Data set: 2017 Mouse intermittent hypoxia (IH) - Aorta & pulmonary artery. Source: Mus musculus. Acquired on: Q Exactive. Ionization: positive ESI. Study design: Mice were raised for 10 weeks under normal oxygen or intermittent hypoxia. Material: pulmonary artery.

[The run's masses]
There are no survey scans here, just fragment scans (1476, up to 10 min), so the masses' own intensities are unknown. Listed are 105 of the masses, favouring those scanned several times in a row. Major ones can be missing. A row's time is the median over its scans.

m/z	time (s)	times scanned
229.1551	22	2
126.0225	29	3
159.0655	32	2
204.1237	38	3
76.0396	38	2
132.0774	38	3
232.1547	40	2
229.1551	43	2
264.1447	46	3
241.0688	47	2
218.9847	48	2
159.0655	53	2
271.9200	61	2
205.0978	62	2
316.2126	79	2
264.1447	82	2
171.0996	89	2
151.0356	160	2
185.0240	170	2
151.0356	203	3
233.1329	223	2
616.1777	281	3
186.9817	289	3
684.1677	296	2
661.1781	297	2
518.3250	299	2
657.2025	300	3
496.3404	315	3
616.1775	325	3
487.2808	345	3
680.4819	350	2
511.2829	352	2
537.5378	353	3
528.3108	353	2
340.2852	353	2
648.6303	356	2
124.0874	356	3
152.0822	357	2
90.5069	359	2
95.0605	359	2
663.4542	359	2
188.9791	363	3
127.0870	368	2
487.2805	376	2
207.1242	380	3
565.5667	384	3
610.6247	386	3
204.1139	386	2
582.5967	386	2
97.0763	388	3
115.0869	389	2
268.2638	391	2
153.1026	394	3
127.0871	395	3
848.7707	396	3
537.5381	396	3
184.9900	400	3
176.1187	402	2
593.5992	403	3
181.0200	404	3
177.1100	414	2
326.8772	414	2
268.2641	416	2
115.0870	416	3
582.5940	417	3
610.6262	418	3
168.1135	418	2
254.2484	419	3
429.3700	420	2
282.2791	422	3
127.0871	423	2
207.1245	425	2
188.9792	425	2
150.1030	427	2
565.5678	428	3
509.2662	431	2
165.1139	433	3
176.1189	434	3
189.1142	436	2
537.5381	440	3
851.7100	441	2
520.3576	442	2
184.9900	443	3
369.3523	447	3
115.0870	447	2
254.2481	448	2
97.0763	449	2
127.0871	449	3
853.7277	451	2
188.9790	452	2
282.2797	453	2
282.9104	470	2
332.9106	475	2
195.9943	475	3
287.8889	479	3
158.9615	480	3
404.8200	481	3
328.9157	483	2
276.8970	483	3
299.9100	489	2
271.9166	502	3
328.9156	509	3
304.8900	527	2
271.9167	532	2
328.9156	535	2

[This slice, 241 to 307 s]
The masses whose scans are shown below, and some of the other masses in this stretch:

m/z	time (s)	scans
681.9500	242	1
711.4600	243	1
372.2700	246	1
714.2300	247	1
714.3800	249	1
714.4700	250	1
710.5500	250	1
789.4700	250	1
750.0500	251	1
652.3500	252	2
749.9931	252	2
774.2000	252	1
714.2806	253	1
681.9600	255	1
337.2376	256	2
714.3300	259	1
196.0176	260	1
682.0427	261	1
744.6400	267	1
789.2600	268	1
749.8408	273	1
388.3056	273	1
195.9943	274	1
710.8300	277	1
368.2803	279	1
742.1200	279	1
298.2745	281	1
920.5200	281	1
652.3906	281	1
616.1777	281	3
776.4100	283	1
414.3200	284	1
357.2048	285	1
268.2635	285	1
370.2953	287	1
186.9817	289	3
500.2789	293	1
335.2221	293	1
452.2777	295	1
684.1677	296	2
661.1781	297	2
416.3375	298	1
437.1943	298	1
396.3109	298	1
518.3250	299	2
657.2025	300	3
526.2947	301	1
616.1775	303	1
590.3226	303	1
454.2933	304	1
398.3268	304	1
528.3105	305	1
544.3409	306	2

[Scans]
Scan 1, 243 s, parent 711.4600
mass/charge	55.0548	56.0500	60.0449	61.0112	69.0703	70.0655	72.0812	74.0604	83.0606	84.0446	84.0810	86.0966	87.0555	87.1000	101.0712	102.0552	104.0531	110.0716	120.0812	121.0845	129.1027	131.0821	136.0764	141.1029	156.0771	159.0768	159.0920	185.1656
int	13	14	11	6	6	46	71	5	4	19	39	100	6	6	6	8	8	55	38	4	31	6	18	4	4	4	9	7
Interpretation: Low-mass fragments fit 159.0920 C10H11N2+, 136.0764 C8H10NO+, 131.0821 C5H11N2O2+, 129.1027 C6H13N2O+, 120.0812 C8H10N+, 110.0716 C5H8N3+, 102.0552 C4H8NO2+, 101.0712 C4H9N2O+, 87.0555 C3H7N2O+, 86.0966 C5H12N+, 84.0810 C5H10N+, 84.0446 C4H6NO+, 72.0812 C4H10N+, 70.0655 C4H8N+, 69.0703 C5H9+, 60.0449 C2H6NO+, 56.0500 C3H6N+, 55.0548 C4H7+. Commonly read as 136.0764 (tyrosine immonium), 120.0812 (phenylalanine immonium), 110.0716 (histidine immonium), though other structures fit. No confident formula. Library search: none.

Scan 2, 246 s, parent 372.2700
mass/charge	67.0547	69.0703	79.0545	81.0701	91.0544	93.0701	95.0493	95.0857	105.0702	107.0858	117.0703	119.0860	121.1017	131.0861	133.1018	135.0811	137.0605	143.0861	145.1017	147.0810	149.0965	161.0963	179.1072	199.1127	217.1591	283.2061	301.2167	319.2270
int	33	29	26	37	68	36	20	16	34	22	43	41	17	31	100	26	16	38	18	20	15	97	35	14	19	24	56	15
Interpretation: Low-mass fragments fit 149.0965 C10H13O+, 145.1017 C11H13+, 143.0861 C11H11+, 137.0605 C8H9O2+, 135.0811 C9H11O+, 133.1018 C10H13+, 131.0861 C10H11+, 121.1017 C9H13+, 119.0860 C9H11+, 117.0703 C9H9+, 107.0858 C8H11+, 105.0702 C8H9+, 95.0857 C7H11+, 95.0493 C6H7O+, 93.0701 C7H9+, 91.0544 C7H7+, 81.0701 C6H9+, 79.0545 C6H7+, 69.0703 C5H9+, 67.0547 C5H7+. Commonly read as 91.0544 (benzyl or tropylium), though other structures fit. No confident formula. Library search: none.

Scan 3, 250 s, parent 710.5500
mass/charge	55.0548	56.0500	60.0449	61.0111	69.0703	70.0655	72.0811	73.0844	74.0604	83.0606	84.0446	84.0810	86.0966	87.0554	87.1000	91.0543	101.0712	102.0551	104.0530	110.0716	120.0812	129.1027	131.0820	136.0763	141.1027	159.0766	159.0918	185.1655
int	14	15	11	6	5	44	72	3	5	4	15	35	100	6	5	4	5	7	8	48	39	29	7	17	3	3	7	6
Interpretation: Low-mass fragments fit 159.0918 C10H11N2+, 136.0763 C8H10NO+, 131.0820 C5H11N2O2+, 129.1027 C6H13N2O+, 120.0812 C8H10N+, 110.0716 C5H8N3+, 102.0551 C4H8NO2+, 101.0712 C4H9N2O+, 87.0554 C3H7N2O+, 86.0966 C5H12N+, 84.0810 C5H10N+, 84.0446 C4H6NO+, 72.0811 C4H10N+, 70.0655 C4H8N+, 69.0703 C5H9+, 60.0449 C2H6NO+, 56.0500 C3H6N+, 55.0548 C4H7+. Commonly read as 136.0763 (tyrosine immonium), 120.0812 (phenylalanine immonium), 110.0716 (histidine immonium), though other structures fit. No confident formula. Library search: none.

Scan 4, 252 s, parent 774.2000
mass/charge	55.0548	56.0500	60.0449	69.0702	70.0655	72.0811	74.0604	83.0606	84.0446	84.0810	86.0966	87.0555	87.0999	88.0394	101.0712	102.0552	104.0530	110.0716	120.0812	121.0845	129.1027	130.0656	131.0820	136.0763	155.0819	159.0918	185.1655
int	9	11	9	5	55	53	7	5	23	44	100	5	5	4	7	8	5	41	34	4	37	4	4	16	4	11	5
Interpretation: Low-mass fragments fit 159.0918 C10H11N2+, 136.0763 C8H10NO+, 129.1027 C6H13N2O+, 120.0812 C8H10N+, 110.0716 C5H8N3+, 102.0552 C4H8NO2+, 101.0712 C4H9N2O+, 86.0966 C5H12N+, 84.0810 C5H10N+, 84.0446 C4H6NO+, 74.0604 C3H8NO+, 72.0811 C4H10N+, 70.0655 C4H8N+, 69.0702 C5H9+, 60.0449 C2H6NO+, 56.0500 C3H6N+, 55.0548 C4H7+. Commonly read as 136.0763 (tyrosine immonium), 120.0812 (phenylalanine immonium), 110.0716 (histidine immonium), though other structures fit. No confident formula. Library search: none.

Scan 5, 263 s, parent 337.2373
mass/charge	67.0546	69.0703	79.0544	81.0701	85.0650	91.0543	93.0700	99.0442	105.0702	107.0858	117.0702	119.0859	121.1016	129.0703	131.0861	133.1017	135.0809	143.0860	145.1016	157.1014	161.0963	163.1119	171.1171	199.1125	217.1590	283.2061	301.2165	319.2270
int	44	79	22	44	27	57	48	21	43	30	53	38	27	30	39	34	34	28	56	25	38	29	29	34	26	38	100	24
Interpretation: Ion C20H33O4+, likely [M+H]+ of C20H32O4; structure open.
Peaks:
319.2270 C20H31O3+ (loss of H2O)
301.2165 C20H29O2+ (loss of 2 H2O)
283.2061 C20H27O+ (loss of 3 H2O)
217.1590 C15H21O+
171.1171 C13H15+
163.1119 C11H15O+
161.0963 C11H13O+
157.1014 C12H13+
145.1016 C11H13+
143.0860 C11H11+
135.0809 C9H11O+
133.1017 C10H13+
131.0861 C10H11+
129.0703 C10H9+
121.1016 C9H13+
119.0859 C9H11+
117.0702 C9H9+
107.0858 C8H11+
105.0702 C8H9+
99.0442 C5H7O2+
93.0700 C7H9+
91.0543 C7H7+
85.0650 C5H9O+
81.0701 C6H9+
79.0544 C6H7+
69.0703 C5H9+
67.0546 C5H7+
Structure candidates for C20H32O4 [M+H]+, most likely first:
PGB1, CCCCCC(O)C=CC1=C(CCCCCCC(=O)O)C(=O)CC1 (0.16)
other (0.84)

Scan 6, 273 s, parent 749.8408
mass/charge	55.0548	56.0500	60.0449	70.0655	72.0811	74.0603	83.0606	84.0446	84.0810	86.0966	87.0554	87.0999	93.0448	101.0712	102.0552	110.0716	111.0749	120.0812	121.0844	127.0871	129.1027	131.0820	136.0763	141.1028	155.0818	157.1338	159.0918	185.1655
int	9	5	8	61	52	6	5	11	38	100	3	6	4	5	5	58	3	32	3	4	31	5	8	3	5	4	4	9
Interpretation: Low-mass fragments fit 155.0818 C7H11N2O2+, 136.0763 C8H10NO+, 131.0820 C5H11N2O2+, 129.1027 C6H13N2O+, 120.0812 C8H10N+, 110.0716 C5H8N3+, 86.0966 C5H12N+, 84.0810 C5H10N+, 84.0446 C4H6NO+, 74.0603 C3H8NO+, 72.0811 C4H10N+, 70.0655 C4H8N+, 60.0449 C2H6NO+, 56.0500 C3H6N+, 55.0548 C4H7+. Commonly read as 120.0812 (phenylalanine immonium), 110.0716 (histidine immonium), 86.0966 (leucine or isoleucine immonium), though other structures fit. No confident formula. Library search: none.

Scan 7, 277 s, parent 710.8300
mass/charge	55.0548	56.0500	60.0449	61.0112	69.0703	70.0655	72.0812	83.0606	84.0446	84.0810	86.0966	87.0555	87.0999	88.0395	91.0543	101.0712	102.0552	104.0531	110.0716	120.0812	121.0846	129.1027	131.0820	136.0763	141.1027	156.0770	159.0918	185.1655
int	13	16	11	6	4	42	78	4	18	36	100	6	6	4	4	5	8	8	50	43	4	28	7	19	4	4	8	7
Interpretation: Low-mass fragments fit 159.0918 C10H11N2+, 136.0763 C8H10NO+, 131.0820 C5H11N2O2+, 129.1027 C6H13N2O+, 120.0812 C8H10N+, 110.0716 C5H8N3+, 102.0552 C4H8NO2+, 87.0555 C3H7N2O+, 86.0966 C5H12N+, 84.0810 C5H10N+, 84.0446 C4H6NO+, 72.0812 C4H10N+, 70.0655 C4H8N+, 60.0449 C2H6NO+, 56.0500 C3H6N+, 55.0548 C4H7+. Commonly read as 136.0763 (tyrosine immonium), 120.0812 (phenylalanine immonium), 110.0716 (histidine immonium), though other structures fit. No confident formula. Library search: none.

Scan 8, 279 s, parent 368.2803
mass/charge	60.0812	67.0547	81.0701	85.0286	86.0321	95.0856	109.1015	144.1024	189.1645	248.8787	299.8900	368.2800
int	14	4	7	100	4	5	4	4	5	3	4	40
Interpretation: Composition C21H38NO4+; not identified further. Class: Fatty Acyls.
Peaks:
368.2800 C21H38NO4+ (precursor)
189.1645 C14H21+
144.1024 C7H14NO2+
109.1015 C8H13+
95.0856 C7H11+
85.0286 C4H5O2+
81.0701 C6H9+
67.0547 C5H7+
60.0812 C3H10N+

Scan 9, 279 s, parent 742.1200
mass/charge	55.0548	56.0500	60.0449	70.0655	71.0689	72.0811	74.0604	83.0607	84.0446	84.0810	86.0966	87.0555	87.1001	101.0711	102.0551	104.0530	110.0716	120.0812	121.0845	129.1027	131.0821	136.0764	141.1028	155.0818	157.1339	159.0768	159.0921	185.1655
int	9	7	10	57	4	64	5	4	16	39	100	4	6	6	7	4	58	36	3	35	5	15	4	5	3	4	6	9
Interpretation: Low-mass fragments fit 159.0921 C10H11N2+, 155.0818 C7H11N2O2+, 136.0764 C8H10NO+, 131.0821 C5H11N2O2+, 129.1027 C6H13N2O+, 120.0812 C8H10N+, 110.0716 C5H8N3+, 102.0551 C4H8NO2+, 101.0711 C4H9N2O+, 86.0966 C5H12N+, 84.0810 C5H10N+, 84.0446 C4H6NO+, 74.0604 C3H8NO+, 72.0811 C4H10N+, 70.0655 C4H8N+, 60.0449 C2H6NO+, 56.0500 C3H6N+, 55.0548 C4H7+. Commonly read as 120.0812 (phenylalanine immonium), 110.0716 (histidine immonium), 84.0810 (lysine or pipecolate immonium), though other structures fit. No confident formula. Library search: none.

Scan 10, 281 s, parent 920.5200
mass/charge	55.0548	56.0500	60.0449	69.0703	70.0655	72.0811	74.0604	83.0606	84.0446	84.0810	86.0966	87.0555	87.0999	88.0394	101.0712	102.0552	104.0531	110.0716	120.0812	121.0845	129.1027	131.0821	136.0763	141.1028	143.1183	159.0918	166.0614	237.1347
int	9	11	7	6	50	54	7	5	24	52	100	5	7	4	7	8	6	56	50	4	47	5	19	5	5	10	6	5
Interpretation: Low-mass fragments fit 159.0918 C10H11N2+, 136.0763 C8H10NO+, 131.0821 C5H11N2O2+, 129.1027 C6H13N2O+, 120.0812 C8H10N+, 110.0716 C5H8N3+, 102.0552 C4H8NO2+, 101.0712 C4H9N2O+, 87.0555 C3H7N2O+, 86.0966 C5H12N+, 84.0810 C5H10N+, 84.0446 C4H6NO+, 83.0606 C4H7N2+, 74.0604 C3H8NO+, 72.0811 C4H10N+, 70.0655 C4H8N+, 69.0703 C5H9+, 60.0449 C2H6NO+, 56.0500 C3H6N+, 55.0548 C4H7+. Commonly read as 136.0763 (tyrosine immonium), 120.0812 (phenylalanine immonium), 110.0716 (histidine immonium), though other structures fit. No confident formula. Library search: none.

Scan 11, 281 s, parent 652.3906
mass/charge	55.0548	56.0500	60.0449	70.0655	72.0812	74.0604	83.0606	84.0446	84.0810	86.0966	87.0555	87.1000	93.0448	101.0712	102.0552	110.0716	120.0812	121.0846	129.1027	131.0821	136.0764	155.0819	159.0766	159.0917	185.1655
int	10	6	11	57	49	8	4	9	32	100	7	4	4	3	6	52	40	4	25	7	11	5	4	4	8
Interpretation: Low-mass fragments fit 136.0764 C8H10NO+, 131.0821 C5H11N2O2+, 129.1027 C6H13N2O+, 120.0812 C8H10N+, 110.0716 C5H8N3+, 102.0552 C4H8NO2+, 87.0555 C3H7N2O+, 86.0966 C5H12N+, 84.0810 C5H10N+, 84.0446 C4H6NO+, 74.0604 C3H8NO+, 72.0812 C4H10N+, 70.0655 C4H8N+, 60.0449 C2H6NO+, 56.0500 C3H6N+, 55.0548 C4H7+. Commonly read as 120.0812 (phenylalanine immonium), 110.0716 (histidine immonium), 86.0966 (leucine or isoleucine immonium), though other structures fit. No confident formula. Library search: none.

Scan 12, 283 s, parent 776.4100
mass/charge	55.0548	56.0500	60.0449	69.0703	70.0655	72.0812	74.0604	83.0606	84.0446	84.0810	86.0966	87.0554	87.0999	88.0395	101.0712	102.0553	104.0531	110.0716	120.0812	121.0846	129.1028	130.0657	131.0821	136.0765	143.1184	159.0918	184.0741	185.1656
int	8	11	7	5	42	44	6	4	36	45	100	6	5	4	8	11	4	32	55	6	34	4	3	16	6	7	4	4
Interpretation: Low-mass fragments fit 159.0918 C10H11N2+, 143.1184 C7H15N2O+, 136.0765 C8H10NO+, 129.1028 C6H13N2O+, 120.0812 C8H10N+, 110.0716 C5H8N3+, 102.0553 C4H8NO2+, 101.0712 C4H9N2O+, 87.0554 C3H7N2O+, 86.0966 C5H12N+, 84.0810 C5H10N+, 84.0446 C4H6NO+, 74.0604 C3H8NO+, 72.0812 C4H10N+, 70.0655 C4H8N+, 60.0449 C2H6NO+, 56.0500 C3H6N+, 55.0548 C4H7+. Commonly read as 136.0765 (tyrosine immonium), 120.0812 (phenylalanine immonium), 110.0716 (histidine immonium), though other structures fit. No confident formula. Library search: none.

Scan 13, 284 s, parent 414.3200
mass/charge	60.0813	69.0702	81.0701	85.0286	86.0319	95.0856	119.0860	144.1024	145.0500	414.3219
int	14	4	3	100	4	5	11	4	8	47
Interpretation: Ion C23H44NO5+, likely [M+H]+ of C23H43NO5; structure open. Class: Fatty Acyls.
Peaks:
414.3219 C23H44NO5+ (precursor)
145.0500 C6H9O4+
119.0860 C9H11+
95.0856 C7H11+
85.0286 C4H5O2+
60.0813 C3H10N+

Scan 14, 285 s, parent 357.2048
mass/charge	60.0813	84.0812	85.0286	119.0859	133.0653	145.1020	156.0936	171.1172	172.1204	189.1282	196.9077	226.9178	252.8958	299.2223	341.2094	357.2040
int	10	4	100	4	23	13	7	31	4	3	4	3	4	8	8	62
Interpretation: Tentative composition C20H30NaO4+.
Peaks:
357.2040 C20H30NaO4+ (precursor)
171.1172 C13H15+
145.1020 C11H13+
133.0653 C9H9O+
119.0859 C9H11+
85.0286 C4H5O2+

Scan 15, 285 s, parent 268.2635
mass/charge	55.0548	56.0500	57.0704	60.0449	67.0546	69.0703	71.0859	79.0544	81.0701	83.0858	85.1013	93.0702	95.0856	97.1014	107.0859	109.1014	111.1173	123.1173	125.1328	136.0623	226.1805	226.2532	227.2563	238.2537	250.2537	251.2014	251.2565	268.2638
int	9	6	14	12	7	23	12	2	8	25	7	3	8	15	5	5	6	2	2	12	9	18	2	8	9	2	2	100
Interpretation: Composition C17H34NO+; not identified further.
Peaks:
268.2638 C17H34NO+ (precursor)
250.2537 C17H32N+ (loss of H2O)
238.2537 C16H32N+ (loss of CH2O)
226.2532 C15H32N+ (loss of C2H2O)
125.1328 C9H17+
123.1173 C9H15+
111.1173 C8H15+
109.1014 C8H13+
107.0859 C8H11+
97.1014 C7H13+
95.0856 C7H11+
93.0702 C7H9+
85.1013 C6H13+
83.0858 C6H11+
81.0701 C6H9+
79.0544 C6H7+
71.0859 C5H11+
69.0703 C5H9+
67.0546 C5H7+
60.0449 C2H6NO+
57.0704 C4H9+
56.0500 C3H6N+
55.0548 C4H7+

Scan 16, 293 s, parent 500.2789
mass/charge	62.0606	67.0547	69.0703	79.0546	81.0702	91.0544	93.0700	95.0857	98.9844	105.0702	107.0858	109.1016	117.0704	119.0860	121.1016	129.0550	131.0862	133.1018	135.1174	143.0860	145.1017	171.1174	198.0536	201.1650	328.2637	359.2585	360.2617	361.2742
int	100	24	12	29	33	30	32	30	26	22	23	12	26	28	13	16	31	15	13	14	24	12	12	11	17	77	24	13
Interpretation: Fragments are those of a lysophosphatidylethanolamine. Mass fits LPE 20:5, C25H42NO7P, as [M+H]+.
Peaks:
361.2742 C23H37O3+
359.2585 C23H35O3+
328.2637 C22H34NO+
201.1650 C15H21+
198.0536 C5H13NO5P+
171.1174 C13H15+
145.1017 C11H13+
143.0860 C11H11+
135.1174 C10H15+
133.1018 C10H13+
131.0862 C10H11+
129.0550 C6H9O3+
121.1016 C9H13+
119.0860 C9H11+
117.0704 C9H9+
109.1016 C8H13+
107.0858 C8H11+
105.0702 C8H9+
98.9844 H4O4P+
95.0857 C7H11+
93.0700 C7H9+
91.0544 C7H7+
81.0702 C6H9+
79.0546 C6H7+
69.0703 C5H9+
67.0547 C5H7+
62.0606 C2H8NO+

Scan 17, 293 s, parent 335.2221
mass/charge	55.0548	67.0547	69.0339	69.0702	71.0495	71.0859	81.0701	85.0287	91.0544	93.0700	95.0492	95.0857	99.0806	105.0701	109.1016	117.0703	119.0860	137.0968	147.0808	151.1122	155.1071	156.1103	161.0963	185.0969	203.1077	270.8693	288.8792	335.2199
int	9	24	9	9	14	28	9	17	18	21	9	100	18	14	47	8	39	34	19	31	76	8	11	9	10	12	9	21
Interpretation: Composition C20H31O4+; not identified further.
Peaks:
335.2199 C20H31O4+ (precursor)
203.1077 C13H15O2+
161.0963 C11H13O+
155.1071 C9H15O2+
151.1122 C10H15O+
147.0808 C10H11O+
137.0968 C9H13O+
119.0860 C9H11+
117.0703 C9H9+
109.1016 C8H13+
105.0701 C8H9+
99.0806 C6H11O+
95.0857 C7H11+
95.0492 C6H7O+
93.0700 C7H9+
91.0544 C7H7+
85.0287 C4H5O2+
81.0701 C6H9+
71.0859 C5H11+
71.0495 C4H7O+
69.0702 C5H9+
69.0339 C4H5O+
67.0547 C5H7+
55.0548 C4H7+

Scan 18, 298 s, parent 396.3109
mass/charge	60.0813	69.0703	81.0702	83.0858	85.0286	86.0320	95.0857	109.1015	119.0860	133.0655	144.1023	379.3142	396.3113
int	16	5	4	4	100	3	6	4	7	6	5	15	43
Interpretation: Composition C23H42NO4+; not identified further. Class: Fatty Acyls.
Peaks:
396.3113 C23H42NO4+ (precursor)
144.1023 C7H14NO2+
133.0655 C9H9O+
119.0860 C9H11+
95.0857 C7H11+
85.0286 C4H5O2+
69.0703 C5H9+
60.0813 C3H10N+

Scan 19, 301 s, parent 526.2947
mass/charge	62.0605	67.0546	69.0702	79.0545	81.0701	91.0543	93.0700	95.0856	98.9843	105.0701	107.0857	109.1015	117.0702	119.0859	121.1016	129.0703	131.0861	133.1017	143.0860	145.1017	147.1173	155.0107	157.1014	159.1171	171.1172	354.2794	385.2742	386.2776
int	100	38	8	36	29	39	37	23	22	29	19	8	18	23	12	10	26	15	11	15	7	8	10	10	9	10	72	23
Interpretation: LPE 22:6, C27H44NO7P, [M+H]+; lysophosphatidylethanolamine by its class-specific fragments. The chain is known only by its carbons and double bonds.
Peaks:
385.2742 C25H37O3+
354.2794 C24H36NO+
171.1172 C13H15+
159.1171 C12H15+
157.1014 C12H13+
155.0107 C3H8O5P+
147.1173 C11H15+
145.1017 C11H13+
143.0860 C11H11+
133.1017 C10H13+
131.0861 C10H11+
129.0703 C10H9+
121.1016 C9H13+
119.0859 C9H11+
117.0702 C9H9+
109.1015 C8H13+
107.0857 C8H11+
105.0701 C8H9+
98.9843 H4O4P+
95.0856 C7H11+
93.0700 C7H9+
91.0543 C7H7+
81.0701 C6H9+
79.0545 C6H7+
69.0702 C5H9+
67.0546 C5H7+
62.0605 C2H8NO+

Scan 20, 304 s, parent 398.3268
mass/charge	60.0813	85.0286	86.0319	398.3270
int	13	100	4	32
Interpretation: Composition C23H44NO4+; not identified further. Class: Fatty Acyls.
Peaks:
398.3270 C23H44NO4+ (precursor)
85.0286 C4H5O2+
60.0813 C3H10N+

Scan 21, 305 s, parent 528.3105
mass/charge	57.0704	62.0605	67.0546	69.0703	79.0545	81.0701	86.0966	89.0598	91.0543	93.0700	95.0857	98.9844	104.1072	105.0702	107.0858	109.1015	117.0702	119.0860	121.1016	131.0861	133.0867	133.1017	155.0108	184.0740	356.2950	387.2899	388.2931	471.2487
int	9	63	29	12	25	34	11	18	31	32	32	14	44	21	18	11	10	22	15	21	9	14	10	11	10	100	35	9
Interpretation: Composition C27H47NO7P+; not identified further. Class: Glycerophospholipids.
Peaks:
387.2899 C25H39O3+
356.2950 C24H38NO+
184.0740 C5H15NO4P+
155.0108 C3H8O5P+
133.1017 C10H13+
131.0861 C10H11+
121.1016 C9H13+
119.0860 C9H11+
117.0702 C9H9+
109.1015 C8H13+
107.0858 C8H11+
105.0702 C8H9+
104.1072 C5H14NO+
98.9844 H4O4P+
95.0857 C7H11+
93.0700 C7H9+
91.0543 C7H7+
86.0966 C5H12N+
81.0701 C6H9+
79.0545 C6H7+
69.0703 C5H9+
67.0546 C5H7+
62.0605 C2H8NO+
57.0704 C4H9+

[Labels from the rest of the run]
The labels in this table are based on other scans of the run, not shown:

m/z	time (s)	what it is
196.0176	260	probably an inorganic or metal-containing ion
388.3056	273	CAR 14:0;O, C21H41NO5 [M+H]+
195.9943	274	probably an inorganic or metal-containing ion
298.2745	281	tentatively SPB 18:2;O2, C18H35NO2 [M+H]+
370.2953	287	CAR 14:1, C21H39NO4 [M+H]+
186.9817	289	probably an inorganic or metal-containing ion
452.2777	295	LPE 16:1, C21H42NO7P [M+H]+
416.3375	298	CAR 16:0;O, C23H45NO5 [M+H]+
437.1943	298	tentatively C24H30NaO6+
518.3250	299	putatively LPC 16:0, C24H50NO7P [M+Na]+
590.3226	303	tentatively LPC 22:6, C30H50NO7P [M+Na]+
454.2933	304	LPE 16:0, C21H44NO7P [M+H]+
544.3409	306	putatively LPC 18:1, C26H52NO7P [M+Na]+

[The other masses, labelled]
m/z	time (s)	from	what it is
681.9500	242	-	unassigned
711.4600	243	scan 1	unassigned
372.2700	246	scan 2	unassigned
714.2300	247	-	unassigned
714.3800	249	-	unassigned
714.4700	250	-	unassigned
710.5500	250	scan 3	unassigned
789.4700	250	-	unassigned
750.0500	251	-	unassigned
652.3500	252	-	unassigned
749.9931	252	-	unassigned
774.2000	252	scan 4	unassigned
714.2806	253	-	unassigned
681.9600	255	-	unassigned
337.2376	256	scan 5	probably C20H32O4 [M+H]+
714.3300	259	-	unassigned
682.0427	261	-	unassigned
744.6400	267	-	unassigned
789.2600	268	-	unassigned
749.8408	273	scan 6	unassigned
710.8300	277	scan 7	unassigned
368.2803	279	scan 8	C21H38NO4+
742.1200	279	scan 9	unassigned
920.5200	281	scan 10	unassigned
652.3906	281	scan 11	unassigned
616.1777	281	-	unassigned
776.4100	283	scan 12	unassigned
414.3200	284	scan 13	probably C23H43NO5 [M+H]+
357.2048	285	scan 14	tentatively C20H30NaO4+
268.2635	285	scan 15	C17H34NO+
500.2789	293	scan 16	LPE 20:5, C25H42NO7P [M+H]+
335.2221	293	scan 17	C20H31O4+
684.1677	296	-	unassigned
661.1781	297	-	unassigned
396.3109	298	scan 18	C23H42NO4+
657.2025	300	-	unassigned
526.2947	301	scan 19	LPE 22:6, C27H44NO7P [M+H]+
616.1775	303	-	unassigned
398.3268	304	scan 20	C23H44NO4+
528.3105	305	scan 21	C27H47NO7P+